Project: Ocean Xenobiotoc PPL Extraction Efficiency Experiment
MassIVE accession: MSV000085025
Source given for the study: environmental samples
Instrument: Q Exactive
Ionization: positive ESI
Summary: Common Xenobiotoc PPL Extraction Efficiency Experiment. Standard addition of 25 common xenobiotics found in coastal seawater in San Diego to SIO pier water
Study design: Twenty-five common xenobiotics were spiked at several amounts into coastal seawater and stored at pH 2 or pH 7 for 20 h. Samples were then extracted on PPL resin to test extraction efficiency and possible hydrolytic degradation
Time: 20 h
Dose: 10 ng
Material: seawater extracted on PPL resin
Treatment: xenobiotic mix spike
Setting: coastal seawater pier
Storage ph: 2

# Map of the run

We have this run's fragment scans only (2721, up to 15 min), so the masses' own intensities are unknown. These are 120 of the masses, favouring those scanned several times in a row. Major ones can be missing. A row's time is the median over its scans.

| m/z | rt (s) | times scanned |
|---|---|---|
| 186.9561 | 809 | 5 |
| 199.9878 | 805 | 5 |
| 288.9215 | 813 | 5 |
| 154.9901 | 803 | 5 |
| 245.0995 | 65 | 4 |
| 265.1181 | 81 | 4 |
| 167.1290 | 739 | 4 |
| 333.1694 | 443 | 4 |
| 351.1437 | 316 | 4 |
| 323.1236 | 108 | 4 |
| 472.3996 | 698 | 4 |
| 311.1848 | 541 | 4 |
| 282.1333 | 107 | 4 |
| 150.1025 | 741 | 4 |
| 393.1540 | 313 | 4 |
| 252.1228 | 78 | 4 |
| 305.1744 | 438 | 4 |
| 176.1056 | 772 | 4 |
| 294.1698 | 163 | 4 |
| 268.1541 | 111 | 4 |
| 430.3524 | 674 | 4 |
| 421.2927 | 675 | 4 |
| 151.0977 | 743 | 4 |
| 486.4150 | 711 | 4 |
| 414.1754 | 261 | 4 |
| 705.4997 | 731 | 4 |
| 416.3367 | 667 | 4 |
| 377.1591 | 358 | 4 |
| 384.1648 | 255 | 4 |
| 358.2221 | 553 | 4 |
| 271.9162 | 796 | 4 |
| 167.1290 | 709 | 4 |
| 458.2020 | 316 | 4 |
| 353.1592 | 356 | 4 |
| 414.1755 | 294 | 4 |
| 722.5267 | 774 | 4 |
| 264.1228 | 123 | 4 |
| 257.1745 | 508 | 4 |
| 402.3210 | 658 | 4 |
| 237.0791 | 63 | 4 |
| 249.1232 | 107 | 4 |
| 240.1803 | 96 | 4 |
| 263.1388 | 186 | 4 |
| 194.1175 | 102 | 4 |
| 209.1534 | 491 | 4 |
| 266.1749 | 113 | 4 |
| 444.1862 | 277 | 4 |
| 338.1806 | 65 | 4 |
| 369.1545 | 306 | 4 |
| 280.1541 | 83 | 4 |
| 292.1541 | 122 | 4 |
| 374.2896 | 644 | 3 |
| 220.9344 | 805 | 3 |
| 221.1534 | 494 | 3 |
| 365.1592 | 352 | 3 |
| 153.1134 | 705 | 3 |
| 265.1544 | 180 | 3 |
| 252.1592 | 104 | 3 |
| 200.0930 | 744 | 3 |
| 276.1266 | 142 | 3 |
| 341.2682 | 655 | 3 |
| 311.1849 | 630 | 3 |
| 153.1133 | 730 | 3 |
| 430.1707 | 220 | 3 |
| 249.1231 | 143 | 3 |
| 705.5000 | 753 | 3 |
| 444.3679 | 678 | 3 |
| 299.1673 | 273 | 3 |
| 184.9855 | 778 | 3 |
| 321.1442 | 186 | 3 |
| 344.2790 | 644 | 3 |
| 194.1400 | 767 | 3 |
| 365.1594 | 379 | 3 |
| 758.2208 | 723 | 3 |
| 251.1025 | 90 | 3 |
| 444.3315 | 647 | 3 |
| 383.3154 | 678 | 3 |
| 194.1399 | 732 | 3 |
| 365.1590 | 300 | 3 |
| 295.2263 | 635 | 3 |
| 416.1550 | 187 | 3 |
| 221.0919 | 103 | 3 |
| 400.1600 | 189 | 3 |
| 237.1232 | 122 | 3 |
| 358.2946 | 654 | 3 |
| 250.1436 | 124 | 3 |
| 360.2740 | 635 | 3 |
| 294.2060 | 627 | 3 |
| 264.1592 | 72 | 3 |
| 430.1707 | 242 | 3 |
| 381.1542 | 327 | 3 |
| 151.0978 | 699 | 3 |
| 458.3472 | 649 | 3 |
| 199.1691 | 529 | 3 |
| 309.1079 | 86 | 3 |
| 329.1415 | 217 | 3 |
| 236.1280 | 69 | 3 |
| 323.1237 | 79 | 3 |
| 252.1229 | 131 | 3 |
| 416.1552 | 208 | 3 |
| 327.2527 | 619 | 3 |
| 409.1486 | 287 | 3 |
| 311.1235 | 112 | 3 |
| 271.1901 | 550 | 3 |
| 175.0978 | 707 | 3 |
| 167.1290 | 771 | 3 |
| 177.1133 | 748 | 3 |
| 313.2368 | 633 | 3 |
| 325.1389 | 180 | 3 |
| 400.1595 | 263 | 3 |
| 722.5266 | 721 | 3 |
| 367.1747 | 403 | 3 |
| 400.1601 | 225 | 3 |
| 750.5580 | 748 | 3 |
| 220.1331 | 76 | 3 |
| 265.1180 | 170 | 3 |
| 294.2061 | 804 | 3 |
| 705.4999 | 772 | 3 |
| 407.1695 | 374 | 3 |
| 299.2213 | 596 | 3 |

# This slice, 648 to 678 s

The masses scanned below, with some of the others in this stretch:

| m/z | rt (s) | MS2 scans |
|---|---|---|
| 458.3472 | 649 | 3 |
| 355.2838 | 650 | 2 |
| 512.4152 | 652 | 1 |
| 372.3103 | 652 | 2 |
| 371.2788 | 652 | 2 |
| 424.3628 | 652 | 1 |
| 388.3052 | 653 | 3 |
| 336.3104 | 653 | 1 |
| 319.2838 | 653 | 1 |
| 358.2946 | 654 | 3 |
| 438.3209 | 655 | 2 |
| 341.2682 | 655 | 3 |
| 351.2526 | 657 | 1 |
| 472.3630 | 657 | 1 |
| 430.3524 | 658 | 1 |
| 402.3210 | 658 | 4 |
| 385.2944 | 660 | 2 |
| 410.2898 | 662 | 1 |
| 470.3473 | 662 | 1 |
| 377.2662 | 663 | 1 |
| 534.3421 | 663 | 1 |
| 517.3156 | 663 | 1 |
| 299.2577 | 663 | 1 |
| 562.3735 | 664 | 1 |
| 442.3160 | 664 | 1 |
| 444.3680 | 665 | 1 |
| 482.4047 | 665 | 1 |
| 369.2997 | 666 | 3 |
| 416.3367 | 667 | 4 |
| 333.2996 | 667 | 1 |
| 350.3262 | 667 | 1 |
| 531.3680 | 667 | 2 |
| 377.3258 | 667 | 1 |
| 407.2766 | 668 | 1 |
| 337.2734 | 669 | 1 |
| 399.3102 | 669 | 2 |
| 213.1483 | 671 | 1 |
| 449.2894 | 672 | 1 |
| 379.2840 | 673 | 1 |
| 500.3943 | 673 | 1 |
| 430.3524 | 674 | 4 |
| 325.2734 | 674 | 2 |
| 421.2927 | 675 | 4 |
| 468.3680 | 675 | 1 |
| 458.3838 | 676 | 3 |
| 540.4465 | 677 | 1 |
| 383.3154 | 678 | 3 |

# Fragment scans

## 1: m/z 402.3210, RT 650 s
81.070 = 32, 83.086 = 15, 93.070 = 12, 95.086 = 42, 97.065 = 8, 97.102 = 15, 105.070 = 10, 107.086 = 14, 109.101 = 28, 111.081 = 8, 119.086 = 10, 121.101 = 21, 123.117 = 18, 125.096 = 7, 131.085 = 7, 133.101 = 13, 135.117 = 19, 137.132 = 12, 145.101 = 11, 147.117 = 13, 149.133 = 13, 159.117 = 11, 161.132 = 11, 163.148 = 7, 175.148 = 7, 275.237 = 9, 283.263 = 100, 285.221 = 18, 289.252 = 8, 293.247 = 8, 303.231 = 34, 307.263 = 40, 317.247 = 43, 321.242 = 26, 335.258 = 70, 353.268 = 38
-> C22H44NO5+; most likely C22H40O5 as [M+NH4]+. No structure assigned. (p = 0.95).
Peak formulas, by exact mass: m/z 353.268 C21H37O4+; m/z 321.242 C20H33O3+; m/z 289.252 C20H33O+; m/z 285.221 C20H29O+; m/z 283.263 C18H35O2+ (C4H9NO3 lost); m/z 275.237 C19H31O+; m/z 175.148 C13H19+; m/z 163.148 C12H19+; m/z 161.132 C12H17+; m/z 159.117 C12H15+; m/z 149.133 C11H17+; m/z 147.117 C11H15+; m/z 145.101 C11H13+; m/z 137.132 C10H17+; m/z 135.117 C10H15+; m/z 131.085 C10H11+; m/z 125.096 C8H13O+; m/z 123.117 C9H15+; m/z 119.086 C9H11+; m/z 111.081 C7H11O+; m/z 109.101 C8H13+; m/z 107.086 C8H11+; m/z 105.070 C8H9+; m/z 97.102 C7H13+; m/z 97.065 C6H9O+; m/z 95.086 C7H11+; m/z 93.070 C7H9+; m/z 83.086 C6H11+; m/z 81.070 C6H9+

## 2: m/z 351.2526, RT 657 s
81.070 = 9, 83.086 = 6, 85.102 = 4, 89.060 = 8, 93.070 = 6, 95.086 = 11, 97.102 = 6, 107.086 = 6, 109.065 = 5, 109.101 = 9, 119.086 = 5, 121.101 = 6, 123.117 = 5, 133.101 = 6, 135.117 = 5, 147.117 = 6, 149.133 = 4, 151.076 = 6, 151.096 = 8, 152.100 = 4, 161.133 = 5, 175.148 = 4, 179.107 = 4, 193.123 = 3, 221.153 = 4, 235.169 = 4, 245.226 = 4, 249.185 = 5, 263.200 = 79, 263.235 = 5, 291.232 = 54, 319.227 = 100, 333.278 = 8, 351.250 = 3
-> C21H35O4+; most likely C21H34O4 as [M+H]+. No structure assigned. (p = 0.89).
Peak formulas, by exact mass: m/z 351.250 C21H35O4+ precursor; m/z 319.227 C20H31O3+ (CH4O lost); m/z 291.232 C19H31O2+ (C2H4O2 lost); m/z 263.200 C17H27O2+ (C4H8O2 lost); m/z 249.185 C16H25O2+ (C5H10O2 lost); m/z 175.148 C13H19+ (C8H16O4 lost); m/z 161.133 C12H17+ (C9H18O4 lost); m/z 151.096 C6H15O4+; m/z 151.076 C9H11O2+; m/z 147.117 C11H15+; m/z 135.117 C10H15+; m/z 123.117 C9H15+; m/z 119.086 C9H11+; m/z 109.101 C8H13+; m/z 109.065 C7H9O+; m/z 107.086 C8H11+; m/z 97.102 C7H13+; m/z 95.086 C7H11+; m/z 93.070 C7H9+; m/z 83.086 C6H11+; m/z 81.070 C6H9+

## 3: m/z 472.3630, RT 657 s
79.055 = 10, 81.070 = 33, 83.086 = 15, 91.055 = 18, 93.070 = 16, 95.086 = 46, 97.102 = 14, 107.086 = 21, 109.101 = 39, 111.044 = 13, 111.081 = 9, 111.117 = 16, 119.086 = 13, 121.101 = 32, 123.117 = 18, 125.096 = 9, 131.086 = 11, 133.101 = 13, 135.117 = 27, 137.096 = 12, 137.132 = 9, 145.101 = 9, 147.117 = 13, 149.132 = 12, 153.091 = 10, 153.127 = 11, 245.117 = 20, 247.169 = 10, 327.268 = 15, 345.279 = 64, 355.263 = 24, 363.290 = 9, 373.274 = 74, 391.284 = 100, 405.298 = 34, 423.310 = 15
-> C26H50NO6+; most likely C26H46O6 as [M+NH4]+. No structure assigned. (p = 0.99).
Peak formulas, by exact mass: m/z 423.310 C25H43O5+; m/z 373.274 C24H37O3+; m/z 363.290 C23H39O3+; m/z 355.263 C24H35O2+; m/z 345.279 C23H37O2+; m/z 327.268 C23H35O+; m/z 247.169 C16H23O2+; m/z 245.117 C15H17O3+; m/z 153.127 C10H17O+; m/z 153.091 C9H13O2+; m/z 149.132 C11H17+; m/z 147.117 C11H15+; m/z 145.101 C11H13+; m/z 137.132 C10H17+; m/z 137.096 C9H13O+; m/z 135.117 C10H15+; m/z 131.086 C10H11+; m/z 125.096 C8H13O+; m/z 123.117 C9H15+; m/z 119.086 C9H11+; m/z 111.117 C8H15+; m/z 111.081 C7H11O+; m/z 111.044 C6H7O2+; m/z 109.101 C8H13+; m/z 107.086 C8H11+; m/z 97.102 C7H13+; m/z 95.086 C7H11+; m/z 93.070 C7H9+; m/z 91.055 C7H7+; m/z 83.086 C6H11+; m/z 81.070 C6H9+; m/z 79.055 C6H7+

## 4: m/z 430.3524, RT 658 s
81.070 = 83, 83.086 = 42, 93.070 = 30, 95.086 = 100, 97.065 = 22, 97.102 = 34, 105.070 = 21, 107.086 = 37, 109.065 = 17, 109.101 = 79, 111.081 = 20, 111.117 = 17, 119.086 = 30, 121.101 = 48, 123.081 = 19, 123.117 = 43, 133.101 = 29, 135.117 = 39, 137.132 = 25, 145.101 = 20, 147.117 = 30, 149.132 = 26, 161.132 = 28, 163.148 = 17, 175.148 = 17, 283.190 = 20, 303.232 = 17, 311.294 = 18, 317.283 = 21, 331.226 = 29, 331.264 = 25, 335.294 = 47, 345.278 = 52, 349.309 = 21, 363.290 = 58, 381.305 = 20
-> C24H48NO5+; most likely C24H44O5 as [M+NH4]+. No structure assigned. (p = 0.98).
Peak formulas, by exact mass: m/z 363.290 C23H39O3+; m/z 331.264 C22H35O2+; m/z 175.148 C13H19+; m/z 163.148 C12H19+; m/z 161.132 C12H17+; m/z 149.132 C11H17+; m/z 147.117 C11H15+; m/z 145.101 C11H13+; m/z 137.132 C10H17+; m/z 135.117 C10H15+; m/z 123.117 C9H15+; m/z 123.081 C8H11O+; m/z 119.086 C9H11+; m/z 111.117 C8H15+; m/z 111.081 C7H11O+; m/z 109.101 C8H13+; m/z 109.065 C7H9O+; m/z 107.086 C8H11+; m/z 105.070 C8H9+; m/z 97.102 C7H13+; m/z 97.065 C6H9O+; m/z 95.086 C7H11+; m/z 93.070 C7H9+; m/z 83.086 C6H11+; m/z 81.070 C6H9+

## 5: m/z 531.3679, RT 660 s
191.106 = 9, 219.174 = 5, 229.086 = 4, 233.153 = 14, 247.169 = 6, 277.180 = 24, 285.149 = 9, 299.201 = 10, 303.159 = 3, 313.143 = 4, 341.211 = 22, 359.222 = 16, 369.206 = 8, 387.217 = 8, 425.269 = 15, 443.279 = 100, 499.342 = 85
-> C32H51O6+; most likely C32H50O6 as [M+H]+. No structure assigned. (p = 0.74).
Peak formulas, by exact mass: m/z 499.342 C31H47O5+ (CH4O lost); m/z 443.279 C27H39O5+ (C5H12O lost); m/z 387.217 C23H31O5+ (C9H20O lost); m/z 359.222 C22H31O4+ (C10H20O2 lost); m/z 341.211 C22H29O3+ (C10H22O3 lost); m/z 299.201 C20H27O2+; m/z 285.149 C18H21O3+; m/z 277.180 C17H25O3+; m/z 233.153 C15H21O2+; m/z 229.086 C14H13O3+; m/z 219.174 C15H23O+; m/z 191.106 C12H15O2+

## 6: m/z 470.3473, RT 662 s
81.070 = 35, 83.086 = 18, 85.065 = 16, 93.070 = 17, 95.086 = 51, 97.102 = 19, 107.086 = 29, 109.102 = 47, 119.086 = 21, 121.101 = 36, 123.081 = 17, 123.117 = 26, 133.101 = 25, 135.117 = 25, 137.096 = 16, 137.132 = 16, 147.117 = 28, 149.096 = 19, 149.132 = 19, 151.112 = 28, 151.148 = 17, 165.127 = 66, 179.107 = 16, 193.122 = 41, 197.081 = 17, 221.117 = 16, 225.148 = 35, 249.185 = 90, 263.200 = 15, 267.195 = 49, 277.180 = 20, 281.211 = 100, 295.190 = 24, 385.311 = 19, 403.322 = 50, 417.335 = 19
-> C26H48NO6+; most likely C26H44O6 as [M+NH4]+. No structure assigned. (p = 0.84).
Peak formulas, by exact mass: m/z 295.190 C17H27O4+ (C9H21NO2 lost); m/z 281.211 C17H29O3+ (C9H19NO3 lost); m/z 267.195 C16H27O3+; m/z 263.200 C17H27O2+; m/z 249.185 C16H25O2+; m/z 221.117 C13H17O3+; m/z 197.081 C10H13O4+; m/z 193.122 C12H17O2+; m/z 179.107 C11H15O2+; m/z 165.127 C11H17O+; m/z 151.148 C11H19+; m/z 151.112 C10H15O+; m/z 149.132 C11H17+; m/z 149.096 C10H13O+; m/z 147.117 C11H15+; m/z 137.132 C10H17+; m/z 137.096 C9H13O+; m/z 135.117 C10H15+; m/z 123.117 C9H15+; m/z 123.081 C8H11O+; m/z 119.086 C9H11+; m/z 109.102 C8H13+; m/z 107.086 C8H11+; m/z 97.102 C7H13+; m/z 95.086 C7H11+; m/z 93.070 C7H9+; m/z 85.065 C5H9O+; m/z 83.086 C6H11+; m/z 81.070 C6H9+

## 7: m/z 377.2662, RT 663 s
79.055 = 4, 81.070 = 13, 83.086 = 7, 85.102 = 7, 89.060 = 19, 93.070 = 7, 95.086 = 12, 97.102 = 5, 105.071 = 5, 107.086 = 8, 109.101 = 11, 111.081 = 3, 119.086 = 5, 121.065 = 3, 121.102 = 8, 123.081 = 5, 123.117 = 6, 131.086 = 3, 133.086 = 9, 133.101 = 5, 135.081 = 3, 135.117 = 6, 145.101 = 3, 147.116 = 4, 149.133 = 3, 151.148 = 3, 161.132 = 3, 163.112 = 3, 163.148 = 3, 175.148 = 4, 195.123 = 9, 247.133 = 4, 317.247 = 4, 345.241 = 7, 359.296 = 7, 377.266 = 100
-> A weak lead: FA 20:2;O2 methyl ester, C21H38O4, [M+Na]+. This ion alone may not settle the call. (p = 0.58).
Peak formulas, by exact mass: m/z 377.266 C21H38NaO4+ precursor; m/z 345.241 C20H34NaO3+ (CH4O lost); m/z 175.148 C13H19+; m/z 163.148 C12H19+; m/z 163.112 C11H15O+; m/z 161.132 C12H17+; m/z 151.148 C11H19+; m/z 149.133 C11H17+; m/z 147.116 C11H15+; m/z 145.101 C11H13+; m/z 135.117 C10H15+; m/z 135.081 C9H11O+; m/z 131.086 C10H11+; m/z 123.117 C9H15+; m/z 123.081 C8H11O+; m/z 121.065 C8H9O+; m/z 119.086 C9H11+; m/z 111.081 C7H11O+; m/z 109.101 C8H13+; m/z 107.086 C8H11+; m/z 105.071 C8H9+; m/z 97.102 C7H13+; m/z 95.086 C7H11+; m/z 93.070 C7H9+; m/z 85.102 C6H13+; m/z 83.086 C6H11+; m/z 81.070 C6H9+; m/z 79.055 C6H7+

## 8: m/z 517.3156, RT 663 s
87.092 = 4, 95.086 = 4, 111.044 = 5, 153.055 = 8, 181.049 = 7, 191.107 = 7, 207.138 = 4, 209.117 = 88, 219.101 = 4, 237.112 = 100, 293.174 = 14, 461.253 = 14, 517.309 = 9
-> C30H45O7+; most likely C30H44O7 as [M+H]+. No structure assigned. (p = 0.76).
Peak formulas, by exact mass: m/z 237.112 C13H17O4+; m/z 219.101 C13H15O3+; m/z 209.117 C12H17O3+; m/z 207.138 C13H19O2+; m/z 191.107 C12H15O2+; m/z 181.049 C9H9O4+; m/z 153.055 C8H9O3+; m/z 111.044 C6H7O2+

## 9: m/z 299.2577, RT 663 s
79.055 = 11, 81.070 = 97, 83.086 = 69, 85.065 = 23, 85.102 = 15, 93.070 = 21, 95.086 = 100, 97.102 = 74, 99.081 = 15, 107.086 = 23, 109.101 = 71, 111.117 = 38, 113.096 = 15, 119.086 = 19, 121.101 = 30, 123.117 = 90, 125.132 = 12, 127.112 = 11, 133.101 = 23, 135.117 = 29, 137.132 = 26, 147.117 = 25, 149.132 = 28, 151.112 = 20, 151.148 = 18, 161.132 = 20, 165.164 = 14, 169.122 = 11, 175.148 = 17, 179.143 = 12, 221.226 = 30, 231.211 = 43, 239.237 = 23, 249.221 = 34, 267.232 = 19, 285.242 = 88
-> C18H35O3+; most likely C18H34O3 as [M+H]+. No structure assigned. (p = 0.83).
Peak formulas, by exact mass: m/z 285.242 C17H33O3+ (CH2 lost); m/z 267.232 C17H31O2+ (CH4O lost); m/z 249.221 C17H29O+; m/z 239.237 C16H31O+ (C2H4O2 lost); m/z 231.211 C17H27+; m/z 221.226 C16H29+ (C2H6O3 lost); m/z 169.122 C10H17O2+ (C8H18O lost); m/z 165.164 C12H21+ (C6H14O3 lost); m/z 161.132 C12H17+; m/z 151.148 C11H19+ (C7H16O3 lost); m/z 151.112 C10H15O+; m/z 149.132 C11H17+; m/z 147.117 C11H15+; m/z 137.132 C10H17+ (C8H18O3 lost); m/z 135.117 C10H15+; m/z 127.112 C8H15O+ (C10H20O2 lost); m/z 125.132 C9H17+ (C9H18O3 lost); m/z 123.117 C9H15+ (C9H20O3 lost); m/z 119.086 C9H11+; m/z 113.096 C7H13O+ (C11H22O2 lost); m/z 111.117 C8H15+ (C10H20O3 lost); m/z 109.101 C8H13+ (C10H22O3 lost); m/z 107.086 C8H11+; m/z 99.081 C6H11O+; m/z 97.102 C7H13+; m/z 95.086 C7H11+; m/z 93.070 C7H9+; m/z 85.102 C6H13+; m/z 85.065 C5H9O+; m/z 83.086 C6H11+; m/z 81.070 C6H9+; m/z 79.055 C6H7+

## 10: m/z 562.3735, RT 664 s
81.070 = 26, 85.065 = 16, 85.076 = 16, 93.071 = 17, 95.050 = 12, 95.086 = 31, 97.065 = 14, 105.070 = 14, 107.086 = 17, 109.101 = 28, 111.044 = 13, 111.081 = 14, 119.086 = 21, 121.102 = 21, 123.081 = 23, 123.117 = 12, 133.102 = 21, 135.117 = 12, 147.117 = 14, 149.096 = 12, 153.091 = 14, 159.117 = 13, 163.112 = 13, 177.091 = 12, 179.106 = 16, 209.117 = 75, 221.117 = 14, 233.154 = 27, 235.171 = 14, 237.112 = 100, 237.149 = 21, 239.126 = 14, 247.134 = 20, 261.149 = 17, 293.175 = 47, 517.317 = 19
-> Best ion formula, uncertain: C32H52NO7+. (p = 0.57).
Peak formulas, by exact mass: m/z 517.317 C30H45O7+ (C2H7N lost); m/z 293.175 C17H25O4+; m/z 261.149 C16H21O3+; m/z 247.134 C15H19O3+; m/z 237.149 C14H21O3+; m/z 237.112 C13H17O4+; m/z 233.154 C15H21O2+; m/z 221.117 C13H17O3+; m/z 209.117 C12H17O3+; m/z 179.106 C11H15O2+; m/z 177.091 C11H13O2+; m/z 163.112 C11H15O+; m/z 159.117 C12H15+; m/z 153.091 C9H13O2+; m/z 149.096 C10H13O+; m/z 147.117 C11H15+; m/z 135.117 C10H15+; m/z 123.117 C9H15+; m/z 123.081 C8H11O+; m/z 119.086 C9H11+; m/z 111.081 C7H11O+; m/z 111.044 C6H7O2+; m/z 109.101 C8H13+; m/z 107.086 C8H11+; m/z 105.070 C8H9+; m/z 97.065 C6H9O+; m/z 95.086 C7H11+; m/z 95.050 C6H7O+; m/z 93.071 C7H9+; m/z 85.065 C5H9O+; m/z 81.070 C6H9+

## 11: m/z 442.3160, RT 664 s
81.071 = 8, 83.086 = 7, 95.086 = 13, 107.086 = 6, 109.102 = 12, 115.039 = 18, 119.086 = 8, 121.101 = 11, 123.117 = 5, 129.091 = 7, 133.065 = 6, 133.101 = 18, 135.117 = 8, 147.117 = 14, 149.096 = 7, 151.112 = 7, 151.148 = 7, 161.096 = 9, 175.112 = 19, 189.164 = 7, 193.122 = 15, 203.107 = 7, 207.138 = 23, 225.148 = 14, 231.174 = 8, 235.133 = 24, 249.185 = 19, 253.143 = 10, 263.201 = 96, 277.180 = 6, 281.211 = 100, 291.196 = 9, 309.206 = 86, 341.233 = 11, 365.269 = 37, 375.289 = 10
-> Best ion formula, uncertain: C24H44NO6+. (p = 0.84).
Peak formulas, by exact mass: m/z 365.269 C22H37O4+ (C2H7NO2 lost); m/z 341.233 C19H33O5+ (C5H11NO lost); m/z 309.206 C18H29O4+ (C6H15NO2 lost); m/z 281.211 C17H29O3+ (C7H15NO3 lost); m/z 263.201 C17H27O2+ (C7H17NO4 lost); m/z 253.143 C14H21O4+ (C10H23NO2 lost); m/z 249.185 C16H25O2+ (C8H19NO4 lost); m/z 235.133 C14H19O3+; m/z 231.174 C16H23O+; m/z 225.148 C13H21O3+; m/z 207.138 C13H19O2+; m/z 203.107 C13H15O2+; m/z 193.122 C12H17O2+; m/z 189.164 C14H21+; m/z 175.112 C12H15O+; m/z 161.096 C11H13O+; m/z 151.148 C11H19+; m/z 151.112 C10H15O+; m/z 149.096 C10H13O+; m/z 147.117 C11H15+; m/z 135.117 C10H15+; m/z 133.065 C9H9O+; m/z 129.091 C7H13O2+; m/z 123.117 C9H15+; m/z 119.086 C9H11+; m/z 115.039 C5H7O3+; m/z 109.102 C8H13+; m/z 107.086 C8H11+; m/z 95.086 C7H11+; m/z 83.086 C6H11+; m/z 81.071 C6H9+

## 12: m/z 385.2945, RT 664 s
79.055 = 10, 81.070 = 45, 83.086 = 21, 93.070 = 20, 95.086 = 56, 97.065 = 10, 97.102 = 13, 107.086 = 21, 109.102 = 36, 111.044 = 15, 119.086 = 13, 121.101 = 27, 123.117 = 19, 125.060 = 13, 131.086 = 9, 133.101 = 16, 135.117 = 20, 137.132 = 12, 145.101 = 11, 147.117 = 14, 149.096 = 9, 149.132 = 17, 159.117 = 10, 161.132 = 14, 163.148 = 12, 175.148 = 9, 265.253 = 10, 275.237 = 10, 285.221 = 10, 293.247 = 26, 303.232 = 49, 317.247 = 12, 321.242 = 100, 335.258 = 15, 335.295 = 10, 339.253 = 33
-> This mass peaks at the same time as that of scan 1, and the two masses fit one molecule, C22H40O5, as [M+NH4]+ there and [M+H]+ here. So this ion is probably C22H41O5+.
Peak formulas, by exact mass: m/z 339.253 C20H35O4+ (C2H6O lost); m/z 335.258 C21H35O3+; m/z 321.242 C20H33O3+; m/z 317.247 C21H33O2+; m/z 303.232 C20H31O2+; m/z 293.247 C19H33O2+ (C3H8O3 lost); m/z 285.221 C20H29O+; m/z 275.237 C19H31O+; m/z 265.253 C18H33O+ (C4H8O4 lost); m/z 175.148 C13H19+; m/z 163.148 C12H19+; m/z 161.132 C12H17+; m/z 159.117 C12H15+; m/z 149.132 C11H17+; m/z 149.096 C10H13O+; m/z 147.117 C11H15+; m/z 145.101 C11H13+; m/z 137.132 C10H17+; m/z 135.117 C10H15+; m/z 131.086 C10H11+; m/z 125.060 C7H9O2+; m/z 123.117 C9H15+; m/z 119.086 C9H11+; m/z 111.044 C6H7O2+; m/z 109.102 C8H13+; m/z 107.086 C8H11+; m/z 97.102 C7H13+; m/z 97.065 C6H9O+; m/z 95.086 C7H11+; m/z 93.070 C7H9+; m/z 83.086 C6H11+; m/z 81.070 C6H9+; m/z 79.055 C6H7+

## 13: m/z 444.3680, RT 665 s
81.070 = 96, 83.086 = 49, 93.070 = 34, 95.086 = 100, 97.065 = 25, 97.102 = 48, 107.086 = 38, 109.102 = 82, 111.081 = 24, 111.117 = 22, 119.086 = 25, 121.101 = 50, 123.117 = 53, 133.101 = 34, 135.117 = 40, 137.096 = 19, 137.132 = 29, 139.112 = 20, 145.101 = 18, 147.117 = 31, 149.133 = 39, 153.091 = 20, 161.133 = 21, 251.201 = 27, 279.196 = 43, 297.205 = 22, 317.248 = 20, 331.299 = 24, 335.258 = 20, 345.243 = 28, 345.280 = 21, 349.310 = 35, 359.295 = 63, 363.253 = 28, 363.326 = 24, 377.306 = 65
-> C25H50NO5+; most likely C25H46O5 as [M+NH4]+. No structure assigned. (p = 0.97).
Peak formulas, by exact mass: m/z 377.306 C24H41O3+; m/z 363.326 C24H43O2+; m/z 359.295 C24H39O2+; m/z 349.310 C23H41O2+; m/z 345.280 C23H37O2+; m/z 161.133 C12H17+; m/z 153.091 C9H13O2+; m/z 149.133 C11H17+; m/z 147.117 C11H15+; m/z 145.101 C11H13+; m/z 139.112 C9H15O+; m/z 137.132 C10H17+; m/z 137.096 C9H13O+; m/z 135.117 C10H15+; m/z 123.117 C9H15+; m/z 119.086 C9H11+; m/z 111.117 C8H15+; m/z 111.081 C7H11O+; m/z 109.102 C8H13+; m/z 107.086 C8H11+; m/z 97.102 C7H13+; m/z 97.065 C6H9O+; m/z 95.086 C7H11+; m/z 93.070 C7H9+; m/z 83.086 C6H11+; m/z 81.070 C6H9+

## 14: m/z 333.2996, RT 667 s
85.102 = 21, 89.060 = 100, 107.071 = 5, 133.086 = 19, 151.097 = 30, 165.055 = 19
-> Tentatively 2-[2-(2-tridecoxyethoxy)ethoxy]ethanol, CCCCCCCCCCCCCOCCOCCOCCO or a related isomer (C19H40O4, [M+H]+). (p = 0.60). Likely class: Organooxygen compounds.
Peak formulas, by exact mass: m/z 151.097 C6H15O4+ (C13H26 lost); m/z 107.071 C4H11O3+; m/z 85.102 C6H13+

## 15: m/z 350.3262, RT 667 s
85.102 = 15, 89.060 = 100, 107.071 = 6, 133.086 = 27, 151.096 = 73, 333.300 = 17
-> Comes out with scan 14, and together they fit one molecule, C19H40O4, as [M+H]+ there and [M+NH4]+ here. Tentatively 2-[2-(2-tridecoxyethoxy)ethoxy]ethanol, CCCCCCCCCCCCCOCCOCCOCCO or a related isomer (C19H40O4, [M+NH4]+). (p = 0.58). Likely class: Organooxygen compounds.
Peak formulas, by exact mass: m/z 333.300 C19H41O4+ (NH3 lost); m/z 151.096 C6H15O4+ (C13H29N lost); m/z 107.071 C4H11O3+; m/z 85.102 C6H13+

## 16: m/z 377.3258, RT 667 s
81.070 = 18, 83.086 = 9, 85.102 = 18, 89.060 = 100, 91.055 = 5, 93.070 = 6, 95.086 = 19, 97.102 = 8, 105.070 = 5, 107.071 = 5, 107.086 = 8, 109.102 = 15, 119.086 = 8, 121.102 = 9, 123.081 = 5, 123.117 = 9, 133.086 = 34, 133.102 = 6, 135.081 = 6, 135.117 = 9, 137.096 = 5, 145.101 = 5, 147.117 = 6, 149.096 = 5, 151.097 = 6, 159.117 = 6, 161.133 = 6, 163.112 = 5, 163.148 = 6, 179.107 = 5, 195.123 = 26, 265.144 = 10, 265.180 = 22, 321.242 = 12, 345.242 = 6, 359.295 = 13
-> Tentatively 2-[2-[2-(2-tridecoxyethoxy)ethoxy]ethoxy]ethanol, CCCCCCCCCCCCCOCCOCCOCCOCCO or a related isomer (C21H44O5, [M+H]+). (p = 0.55). Likely class: Organooxygen compounds.
Peak formulas, by exact mass: m/z 195.123 C8H19O5+ (C13H26 lost); m/z 163.148 C12H19+; m/z 163.112 C11H15O+; m/z 161.133 C12H17+; m/z 159.117 C12H15+; m/z 151.097 C6H15O4+; m/z 149.096 C10H13O+; m/z 147.117 C11H15+; m/z 145.101 C11H13+; m/z 137.096 C9H13O+; m/z 135.117 C10H15+; m/z 135.081 C9H11O+; m/z 123.117 C9H15+; m/z 123.081 C8H11O+; m/z 119.086 C9H11+; m/z 109.102 C8H13+; m/z 107.086 C8H11+; m/z 107.071 C4H11O3+; m/z 105.070 C8H9+; m/z 97.102 C7H13+; m/z 95.086 C7H11+; m/z 93.070 C7H9+; m/z 91.055 C7H7+; m/z 85.102 C6H13+; m/z 83.086 C6H11+; m/z 81.070 C6H9+

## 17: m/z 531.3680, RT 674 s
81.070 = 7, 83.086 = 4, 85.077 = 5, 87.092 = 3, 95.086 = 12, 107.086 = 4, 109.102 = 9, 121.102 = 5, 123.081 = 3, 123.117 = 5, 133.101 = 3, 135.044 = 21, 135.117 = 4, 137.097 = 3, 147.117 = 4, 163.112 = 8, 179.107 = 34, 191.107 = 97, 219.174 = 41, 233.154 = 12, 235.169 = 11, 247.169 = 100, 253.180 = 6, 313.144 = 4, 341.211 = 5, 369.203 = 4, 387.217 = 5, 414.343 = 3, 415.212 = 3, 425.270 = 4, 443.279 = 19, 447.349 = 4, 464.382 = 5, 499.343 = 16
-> C32H51O6+; most likely C32H50O6 as [M+H]+. No structure assigned. (p = 0.73).
Peak formulas, by exact mass: m/z 499.343 C31H47O5+ (CH4O lost); m/z 447.349 C28H47O4+ (C4H4O2 lost); m/z 387.217 C23H31O5+ (C9H20O lost); m/z 341.211 C22H29O3+ (C10H22O3 lost); m/z 253.180 C15H25O3+; m/z 247.169 C16H23O2+; m/z 233.154 C15H21O2+; m/z 219.174 C15H23O+; m/z 191.107 C12H15O2+; m/z 179.107 C11H15O2+; m/z 163.112 C11H15O+; m/z 135.117 C10H15+; m/z 135.044 C8H7O2+; m/z 123.117 C9H15+; m/z 109.102 C8H13+; m/z 107.086 C8H11+; m/z 95.086 C7H11+; m/z 81.070 C6H9+

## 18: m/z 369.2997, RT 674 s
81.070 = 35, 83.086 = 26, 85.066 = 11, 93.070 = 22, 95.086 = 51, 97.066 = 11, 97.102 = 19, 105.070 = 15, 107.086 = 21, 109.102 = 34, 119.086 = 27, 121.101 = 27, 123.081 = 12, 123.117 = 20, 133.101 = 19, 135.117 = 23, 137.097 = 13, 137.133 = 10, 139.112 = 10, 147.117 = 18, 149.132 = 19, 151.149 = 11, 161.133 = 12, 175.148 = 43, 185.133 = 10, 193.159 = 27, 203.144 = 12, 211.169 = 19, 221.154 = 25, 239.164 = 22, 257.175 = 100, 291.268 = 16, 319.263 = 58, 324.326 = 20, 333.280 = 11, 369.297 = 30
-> C22H41O4+; most likely C22H40O4 as [M+H]+. No structure assigned. (p = 0.83). Likely class: Fatty Acyls.
Peak formulas, by exact mass: m/z 369.297 C22H41O4+ precursor; m/z 333.280 C22H37O2+ (2 H2O lost); m/z 257.175 C14H25O4+ (C8H16 lost); m/z 239.164 C14H23O3+ (C8H18O lost); m/z 211.169 C13H23O2+ (C9H18O2 lost); m/z 193.159 C13H21O+ (C9H20O3 lost); m/z 185.133 C14H17+; m/z 175.148 C13H19+; m/z 161.133 C12H17+; m/z 151.149 C11H19+; m/z 149.132 C11H17+; m/z 147.117 C11H15+; m/z 139.112 C9H15O+; m/z 137.133 C10H17+; m/z 137.097 C9H13O+; m/z 135.117 C10H15+; m/z 123.117 C9H15+; m/z 123.081 C8H11O+; m/z 119.086 C9H11+; m/z 109.102 C8H13+; m/z 107.086 C8H11+; m/z 105.070 C8H9+; m/z 97.102 C7H13+; m/z 97.066 C6H9O+; m/z 95.086 C7H11+; m/z 93.070 C7H9+; m/z 85.066 C5H9O+; m/z 83.086 C6H11+; m/z 81.070 C6H9+

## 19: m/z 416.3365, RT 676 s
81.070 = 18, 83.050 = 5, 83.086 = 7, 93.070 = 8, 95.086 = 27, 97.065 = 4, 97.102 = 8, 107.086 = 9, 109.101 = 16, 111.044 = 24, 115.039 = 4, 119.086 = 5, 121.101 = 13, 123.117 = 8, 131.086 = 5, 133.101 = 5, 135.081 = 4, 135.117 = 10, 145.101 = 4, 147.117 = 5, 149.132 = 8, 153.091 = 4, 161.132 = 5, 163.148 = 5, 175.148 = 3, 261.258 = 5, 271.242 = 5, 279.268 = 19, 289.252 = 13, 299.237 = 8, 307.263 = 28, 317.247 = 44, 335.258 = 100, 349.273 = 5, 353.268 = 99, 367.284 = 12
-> C23H46NO5+; most likely C23H42O5 as [M+NH4]+. No structure assigned. (p = 0.99).
Peak formulas, by exact mass: m/z 353.268 C21H37O4+; m/z 317.247 C21H33O2+; m/z 307.263 C20H35O2+; m/z 299.237 C21H31O+; m/z 279.268 C19H35O+ (C4H11NO4 lost); m/z 163.148 C12H19+; m/z 161.132 C12H17+; m/z 153.091 C9H13O2+; m/z 149.132 C11H17+; m/z 147.117 C11H15+; m/z 145.101 C11H13+; m/z 135.117 C10H15+; m/z 131.086 C10H11+; m/z 123.117 C9H15+; m/z 119.086 C9H11+; m/z 111.044 C6H7O2+; m/z 109.101 C8H13+; m/z 107.086 C8H11+; m/z 97.102 C7H13+; m/z 95.086 C7H11+; m/z 93.070 C7H9+; m/z 83.086 C6H11+; m/z 83.050 C5H7O+; m/z 81.070 C6H9+

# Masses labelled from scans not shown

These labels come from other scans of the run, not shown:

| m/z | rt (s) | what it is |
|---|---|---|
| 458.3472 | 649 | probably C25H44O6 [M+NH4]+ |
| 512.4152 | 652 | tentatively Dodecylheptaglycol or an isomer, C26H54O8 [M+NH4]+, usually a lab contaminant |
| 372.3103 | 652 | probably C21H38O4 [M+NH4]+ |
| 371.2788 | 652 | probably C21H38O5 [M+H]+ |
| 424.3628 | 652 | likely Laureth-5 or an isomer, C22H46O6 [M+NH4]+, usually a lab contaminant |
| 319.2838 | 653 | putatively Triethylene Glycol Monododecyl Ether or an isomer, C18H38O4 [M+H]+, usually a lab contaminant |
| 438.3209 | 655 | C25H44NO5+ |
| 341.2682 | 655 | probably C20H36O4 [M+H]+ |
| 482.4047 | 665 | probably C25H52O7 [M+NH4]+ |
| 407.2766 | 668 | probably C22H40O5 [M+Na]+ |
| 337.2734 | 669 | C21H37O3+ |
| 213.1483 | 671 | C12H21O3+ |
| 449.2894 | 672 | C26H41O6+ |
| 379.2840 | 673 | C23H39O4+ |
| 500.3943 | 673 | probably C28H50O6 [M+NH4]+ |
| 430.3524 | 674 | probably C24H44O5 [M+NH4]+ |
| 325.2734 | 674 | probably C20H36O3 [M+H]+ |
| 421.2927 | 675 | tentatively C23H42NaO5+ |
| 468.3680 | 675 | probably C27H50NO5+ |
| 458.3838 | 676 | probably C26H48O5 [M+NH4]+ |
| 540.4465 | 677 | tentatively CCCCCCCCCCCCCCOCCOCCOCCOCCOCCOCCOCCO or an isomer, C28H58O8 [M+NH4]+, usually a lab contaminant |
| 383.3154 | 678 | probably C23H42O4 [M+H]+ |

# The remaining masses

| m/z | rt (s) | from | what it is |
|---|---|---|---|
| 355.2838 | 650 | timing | probably [M+H]+ of the molecule that gives 372.3103 (C21H38O4) |
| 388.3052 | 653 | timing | probably [M+NH4]+ of the molecule that gives 371.2788 (C21H38O5) |
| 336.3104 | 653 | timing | probably [M+NH4]+ of the molecule that gives 319.2838 (putatively Triethylene Glycol Monododecyl Ether or an isomer), usually a lab contaminant |
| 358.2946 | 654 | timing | probably [M+NH4]+ of the molecule that gives 341.2682 (C20H36O4) |
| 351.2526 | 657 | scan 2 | probably C21H34O4 [M+H]+ |
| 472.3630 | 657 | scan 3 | probably C26H46O6 [M+NH4]+ |
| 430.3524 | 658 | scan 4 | probably C24H44O5 [M+NH4]+ |
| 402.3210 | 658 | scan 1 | probably C22H40O5 [M+NH4]+ |
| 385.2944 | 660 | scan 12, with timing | probably [M+H]+ of the molecule that gives 402.3210 (C22H40O5) |
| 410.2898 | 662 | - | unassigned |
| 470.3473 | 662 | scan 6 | probably C26H44O6 [M+NH4]+ |
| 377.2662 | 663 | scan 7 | tentatively FA 20:2;O2 methyl ester, C21H38O4 [M+Na]+ |
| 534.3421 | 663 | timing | probably [M+NH4]+ of the molecule that gives 517.3156 (C30H44O7) |
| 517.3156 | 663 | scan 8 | probably C30H44O7 [M+H]+ |
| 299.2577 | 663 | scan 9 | probably C18H34O3 [M+H]+ |
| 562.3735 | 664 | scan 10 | tentatively C32H52NO7+ |
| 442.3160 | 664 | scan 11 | tentatively C24H44NO6+ |
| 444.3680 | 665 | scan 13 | probably C25H46O5 [M+NH4]+ |
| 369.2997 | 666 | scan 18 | probably C22H40O4 [M+H]+ |
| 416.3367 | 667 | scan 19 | probably C23H42O5 [M+NH4]+ |
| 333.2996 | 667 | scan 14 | tentatively 2-[2-(2-tridecoxyethoxy)ethoxy]ethanol or an isomer, C19H40O4 [M+H]+, usually a lab contaminant |
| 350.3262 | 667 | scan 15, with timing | probably [M+NH4]+ of the molecule that gives 333.2996 (tentatively 2-[2-(2-tridecoxyethoxy)ethoxy]ethanol or an isomer), usually a lab contaminant |
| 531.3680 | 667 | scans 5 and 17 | probably C32H50O6 [M+H]+ |
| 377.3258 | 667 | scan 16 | tentatively 2-[2-[2-(2-tridecoxyethoxy)ethoxy]ethoxy]ethanol or an isomer, C21H44O5 [M+H]+, usually a lab contaminant |
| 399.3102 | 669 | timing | probably [M+H]+ of the molecule that gives 416.3367 (C23H42O5) |

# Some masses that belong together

- At 652 s, 2 masses probably come from one molecule, C21H38O4: 372.3103 [M+NH4]+ and 355.2838 [M+H]+.
- At 652 s, 2 masses probably come from one molecule, C21H38O5: 371.2788 [M+H]+ and 388.3052 [M+NH4]+.
- At 653 s, 2 masses probably come from one molecule, putatively Triethylene Glycol Monododecyl Ether or an isomer (C18H38O4), usually a lab contaminant: 319.2838 [M+H]+ and 336.3104 [M+NH4]+.
- At 655 s, 2 masses probably come from one molecule, C20H36O4: 341.2682 [M+H]+ and 358.2946 [M+NH4]+.
- At 658 s, 2 masses probably come from one molecule, C22H40O5: 402.3210 [M+NH4]+ and 385.2944 [M+H]+.
- At 663 s, 2 masses probably come from one molecule, C30H44O7: 517.3156 [M+H]+ and 534.3421 [M+NH4]+.
- At 667 s, 2 masses probably come from one molecule, C23H42O5: 416.3367 [M+NH4]+ and 399.3102 [M+H]+.
- At 667 s, 2 masses probably come from one molecule, tentatively 2-[2-(2-tridecoxyethoxy)ethoxy]ethanol or an isomer (C19H40O4), usually a lab contaminant: 333.2996 [M+H]+ and 350.3262 [M+NH4]+.